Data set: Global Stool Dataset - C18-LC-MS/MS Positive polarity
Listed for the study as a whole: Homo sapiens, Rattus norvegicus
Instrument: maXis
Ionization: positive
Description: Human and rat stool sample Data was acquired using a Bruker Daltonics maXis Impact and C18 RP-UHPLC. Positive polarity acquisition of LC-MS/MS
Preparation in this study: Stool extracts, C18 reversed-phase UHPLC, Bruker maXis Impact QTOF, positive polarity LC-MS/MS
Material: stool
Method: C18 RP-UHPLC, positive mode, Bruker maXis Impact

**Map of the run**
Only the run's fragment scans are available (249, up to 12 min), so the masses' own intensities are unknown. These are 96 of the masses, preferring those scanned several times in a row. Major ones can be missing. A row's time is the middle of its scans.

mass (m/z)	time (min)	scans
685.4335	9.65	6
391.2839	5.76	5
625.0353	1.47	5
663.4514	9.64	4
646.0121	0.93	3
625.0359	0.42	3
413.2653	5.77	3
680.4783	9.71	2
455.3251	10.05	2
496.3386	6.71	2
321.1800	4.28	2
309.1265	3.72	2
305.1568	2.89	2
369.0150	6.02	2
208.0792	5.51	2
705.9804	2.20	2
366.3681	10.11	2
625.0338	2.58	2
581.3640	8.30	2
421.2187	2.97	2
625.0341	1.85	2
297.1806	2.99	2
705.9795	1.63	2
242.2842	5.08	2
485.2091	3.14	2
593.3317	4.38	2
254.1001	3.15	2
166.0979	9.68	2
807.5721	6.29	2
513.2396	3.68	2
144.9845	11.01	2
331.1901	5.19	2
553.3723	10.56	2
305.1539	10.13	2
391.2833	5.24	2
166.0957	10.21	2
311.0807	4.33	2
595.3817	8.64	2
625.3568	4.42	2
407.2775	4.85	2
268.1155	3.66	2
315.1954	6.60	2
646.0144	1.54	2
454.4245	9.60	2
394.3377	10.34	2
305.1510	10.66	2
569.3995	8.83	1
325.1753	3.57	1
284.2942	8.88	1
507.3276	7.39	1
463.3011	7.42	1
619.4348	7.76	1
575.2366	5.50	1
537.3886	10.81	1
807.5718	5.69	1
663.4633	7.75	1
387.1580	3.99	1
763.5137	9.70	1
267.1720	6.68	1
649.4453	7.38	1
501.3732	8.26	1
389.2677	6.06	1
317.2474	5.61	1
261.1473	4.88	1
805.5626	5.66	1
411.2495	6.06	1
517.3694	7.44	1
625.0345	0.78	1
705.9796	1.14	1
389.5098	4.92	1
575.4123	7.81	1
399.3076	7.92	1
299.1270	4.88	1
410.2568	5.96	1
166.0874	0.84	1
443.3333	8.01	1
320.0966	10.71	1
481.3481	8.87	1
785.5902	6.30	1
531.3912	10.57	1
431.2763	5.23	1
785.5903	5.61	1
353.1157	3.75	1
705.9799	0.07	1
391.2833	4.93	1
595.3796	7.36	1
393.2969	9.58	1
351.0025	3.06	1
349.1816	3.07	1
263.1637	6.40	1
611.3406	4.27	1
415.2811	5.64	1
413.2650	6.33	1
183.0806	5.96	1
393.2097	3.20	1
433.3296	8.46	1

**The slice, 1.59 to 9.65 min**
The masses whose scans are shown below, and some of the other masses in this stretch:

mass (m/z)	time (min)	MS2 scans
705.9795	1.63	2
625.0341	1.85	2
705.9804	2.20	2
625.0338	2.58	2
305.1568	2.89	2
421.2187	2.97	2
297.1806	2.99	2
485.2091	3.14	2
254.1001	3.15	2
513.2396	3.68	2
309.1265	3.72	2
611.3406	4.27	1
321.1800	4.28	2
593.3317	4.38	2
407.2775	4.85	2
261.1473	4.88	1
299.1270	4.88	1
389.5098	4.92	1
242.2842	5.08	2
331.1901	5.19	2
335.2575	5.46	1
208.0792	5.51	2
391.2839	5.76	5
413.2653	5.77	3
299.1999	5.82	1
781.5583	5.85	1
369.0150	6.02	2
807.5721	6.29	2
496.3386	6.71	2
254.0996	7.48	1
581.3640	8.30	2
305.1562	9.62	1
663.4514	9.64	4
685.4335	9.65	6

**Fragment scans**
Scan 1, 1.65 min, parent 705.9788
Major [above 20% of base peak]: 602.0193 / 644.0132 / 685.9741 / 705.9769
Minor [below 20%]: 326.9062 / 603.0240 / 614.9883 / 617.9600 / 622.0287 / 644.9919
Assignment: Formula only (level 4): C19H22FNO20S2, [M+K]+.
Peaks:
  705.9769 precursor
  685.9741 C19H21KNO20S2+ (HF lost)
  622.0287 C19H21KNO20+ (HFS2 lost)
  602.0193 C17H22FKNO17S+

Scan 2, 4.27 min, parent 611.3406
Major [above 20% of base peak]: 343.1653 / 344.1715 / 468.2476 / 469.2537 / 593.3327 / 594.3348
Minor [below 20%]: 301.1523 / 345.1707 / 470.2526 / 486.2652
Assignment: Likely formula C33H46N4O7 ([M+H]+, ion C33H47N4O7+). (p = 0.93). Class: Tetrapyrroles and derivatives.
Structure candidates for C33H46N4O7 [M+H]+, most likely first:
  CCC1C(C=C2NC(Cc3[nH]c(CC4NC(=O)C(C(C)O)=C4C)c(C)c3CCC(=O)O)=C(CCC(=O)O)C2C)NC(=O)C1C, p=0.06
  CC=C1C(O)NC(Cc2[nH]c(C=c3[nH]c(=C(O)C4NC(=O)C(C)C4CC)c(C)c3CCC(=O)O)c(CCC(=O)O)c2C)C1C, p=0.06
  not listed, p=0.88
Peaks:
  593.3327 C33H45N4O6+ (H2O lost)
  486.2652 C31H36NO4+
  468.2476 C26H34N3O5+
  344.1715 C16H26NO7+
  343.1653 C19H23N2O4+

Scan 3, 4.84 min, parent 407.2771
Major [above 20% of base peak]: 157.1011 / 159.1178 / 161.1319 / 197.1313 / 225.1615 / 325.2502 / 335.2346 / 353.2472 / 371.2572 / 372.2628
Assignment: The ion is C24H39O5+. (p = 0.99). Class: Steroids and steroid derivatives.
Peaks:
  371.2572 C24H35O3+ (2 H2O lost)
  353.2472 C24H33O2+ (3 H2O lost)
  335.2346 C24H31O+
  325.2502 C23H33O+
  197.1313 C15H17+
  161.1319 C12H17+
  159.1178 C12H15+
  157.1011 C12H13+

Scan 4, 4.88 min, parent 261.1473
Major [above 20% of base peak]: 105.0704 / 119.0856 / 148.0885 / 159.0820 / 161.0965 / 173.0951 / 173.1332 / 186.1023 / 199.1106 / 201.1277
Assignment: The ion is C16H21O3+. (p = 1.00).
Peaks:
  201.1277 C14H17O+ (C2H4O2 lost)
  199.1106 C14H15O+ (C2H6O2 lost)
  173.1332 C13H17+ (C3H4O3 lost)
  173.0951 C12H13O+ (C4H8O2 lost)
  161.0965 C11H13O+
  119.0856 C9H11+
  105.0704 C8H9+

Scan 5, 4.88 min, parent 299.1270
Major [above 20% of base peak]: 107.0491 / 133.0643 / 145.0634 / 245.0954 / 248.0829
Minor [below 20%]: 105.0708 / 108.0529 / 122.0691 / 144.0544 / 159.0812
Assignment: The ion is C18H19O4+. (p = 1.00).
Structure candidates for C18H18O4 [M+H]+, most likely first:
  Enterolactone, O=C1OCC(Cc2cccc(O)c2)C1Cc1cccc(O)c1, p=0.07
  3,4-bis[(4-hydroxyphenyl)methyl]oxolan-2-one, O=C1OCC(Cc2ccc(O)cc2)C1Cc1ccc(O)cc1, p=0.04
  not listed, p=0.89
Peaks:
  245.0954 C18H13O+ (3 H2O lost)
  159.0812 C11H11O+
  145.0634 C10H9O+
  133.0643 C9H9O+
  107.0491 C7H7O+
  105.0708 C8H9+

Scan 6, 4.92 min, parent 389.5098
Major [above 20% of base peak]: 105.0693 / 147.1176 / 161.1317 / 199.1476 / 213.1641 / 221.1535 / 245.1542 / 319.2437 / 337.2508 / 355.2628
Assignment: Low-mass fragments fit 147.1176 C11H15+. Formula: undetermined. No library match.

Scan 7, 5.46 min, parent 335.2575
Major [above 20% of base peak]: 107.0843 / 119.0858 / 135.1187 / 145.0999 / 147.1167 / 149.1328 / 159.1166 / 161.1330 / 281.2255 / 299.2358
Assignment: Level 3: C21H34O3 | [M+H]+ | 11-Keto-pregnanediol or isomer | CC(O)C1CCC2C3CCC4CC(O)CCC4(C)C3C(=O)CC12C. Class: Lipids and lipid-like molecules > Steroids and steroid derivatives.
Peaks:
  299.2358 C21H31O+ (2 H2O lost)
  281.2255 C21H29+ (3 H2O lost)
  161.1330 C12H17+
  159.1166 C12H15+
  149.1328 C11H17+
  147.1167 C11H15+
  145.0999 C11H13+
  119.0858 C9H11+
  107.0843 C8H11+

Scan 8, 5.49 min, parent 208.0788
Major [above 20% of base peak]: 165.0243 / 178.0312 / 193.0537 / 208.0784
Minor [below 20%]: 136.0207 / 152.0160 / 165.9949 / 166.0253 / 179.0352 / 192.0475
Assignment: Likely formula C11H13NOS ([M+H]+, ion C11H14NOS+). (p = 0.92).
Peaks:
  208.0784 precursor
  192.0475 C10H10NOS+ (CH4 lost)
  178.0312 C9H8NOS+ (C2H6 lost)
  152.0160 C7H6NOS+ (C4H8 lost)
  136.0207 C7H6NS+ (C4H8O lost)

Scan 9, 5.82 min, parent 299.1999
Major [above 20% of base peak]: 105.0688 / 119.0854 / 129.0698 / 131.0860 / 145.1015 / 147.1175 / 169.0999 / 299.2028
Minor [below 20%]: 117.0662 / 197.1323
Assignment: The ion is C20H27O2+.

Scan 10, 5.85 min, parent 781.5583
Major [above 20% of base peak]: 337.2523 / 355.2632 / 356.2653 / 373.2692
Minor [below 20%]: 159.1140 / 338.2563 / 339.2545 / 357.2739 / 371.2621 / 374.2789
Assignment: The ion is C48H77O8+. A better scan would help confirm this. (p = 0.92).
Peaks:
  355.2632 C24H35O2+
  337.2523 C24H33O+

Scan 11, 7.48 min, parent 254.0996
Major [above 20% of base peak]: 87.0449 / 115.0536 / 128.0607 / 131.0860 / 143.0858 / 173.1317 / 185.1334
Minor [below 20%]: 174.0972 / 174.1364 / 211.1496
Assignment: Low-mass fragments fit 143.0858 C11H11+, 87.0449 C4H7O2+. Formula: undetermined. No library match.

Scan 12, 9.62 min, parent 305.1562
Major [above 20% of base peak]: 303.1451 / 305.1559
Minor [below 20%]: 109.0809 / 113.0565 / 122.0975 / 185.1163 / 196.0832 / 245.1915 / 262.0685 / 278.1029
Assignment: Low-mass fragments fit 122.0975 C8H12N+. Formula: undetermined. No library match.

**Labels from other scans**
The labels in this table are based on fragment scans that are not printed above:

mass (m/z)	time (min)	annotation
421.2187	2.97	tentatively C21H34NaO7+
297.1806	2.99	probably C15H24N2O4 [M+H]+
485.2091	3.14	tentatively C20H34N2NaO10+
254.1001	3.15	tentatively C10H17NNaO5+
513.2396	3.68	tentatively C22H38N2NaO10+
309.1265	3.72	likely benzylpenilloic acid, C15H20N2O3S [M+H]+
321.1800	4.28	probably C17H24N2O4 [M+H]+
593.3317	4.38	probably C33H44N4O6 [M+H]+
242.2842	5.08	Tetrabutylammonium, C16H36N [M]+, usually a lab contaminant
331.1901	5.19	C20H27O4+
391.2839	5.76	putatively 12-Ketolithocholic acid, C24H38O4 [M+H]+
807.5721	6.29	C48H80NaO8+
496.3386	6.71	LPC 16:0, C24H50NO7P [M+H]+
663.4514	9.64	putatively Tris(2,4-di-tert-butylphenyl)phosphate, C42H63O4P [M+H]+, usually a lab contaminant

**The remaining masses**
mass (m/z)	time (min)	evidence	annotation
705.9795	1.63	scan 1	probably C19H22FNO20S2 [M+K]+
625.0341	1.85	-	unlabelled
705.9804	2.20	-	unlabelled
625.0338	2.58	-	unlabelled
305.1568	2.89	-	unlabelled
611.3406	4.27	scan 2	probably C33H46N4O7 [M+H]+
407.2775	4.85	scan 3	C24H39O5+
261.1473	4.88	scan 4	C16H21O3+
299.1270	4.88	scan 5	C18H19O4+
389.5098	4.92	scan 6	unlabelled
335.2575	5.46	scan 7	tentatively 11-Keto-pregnanediol or an isomer, C21H34O3 [M+H]+
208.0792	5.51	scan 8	probably C11H13NOS [M+H]+
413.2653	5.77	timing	probably [M+Na]+ of the molecule that gives 391.2839 (putatively 12-Ketolithocholic acid)
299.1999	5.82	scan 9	probably C20H27O2+
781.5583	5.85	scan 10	probably C48H77O8+
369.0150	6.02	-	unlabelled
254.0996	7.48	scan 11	unlabelled
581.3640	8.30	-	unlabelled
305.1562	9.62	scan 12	unlabelled
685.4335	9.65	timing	probably [M+Na]+ of the molecule that gives 663.4514 (putatively Tris(2,4-di-tert-butylphenyl)phosphate), usually a lab contaminant

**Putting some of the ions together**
- At 5.76 min, 2 masses probably come from one molecule, putatively 12-Ketolithocholic acid (C24H38O4): 391.2839 [M+H]+ and 413.2653 [M+Na]+.
- At 9.64 min, 2 masses probably come from one molecule, putatively Tris(2,4-di-tert-butylphenyl)phosphate (C42H63O4P), usually a lab contaminant: 663.4514 [M+H]+ and 685.4335 [M+Na]+.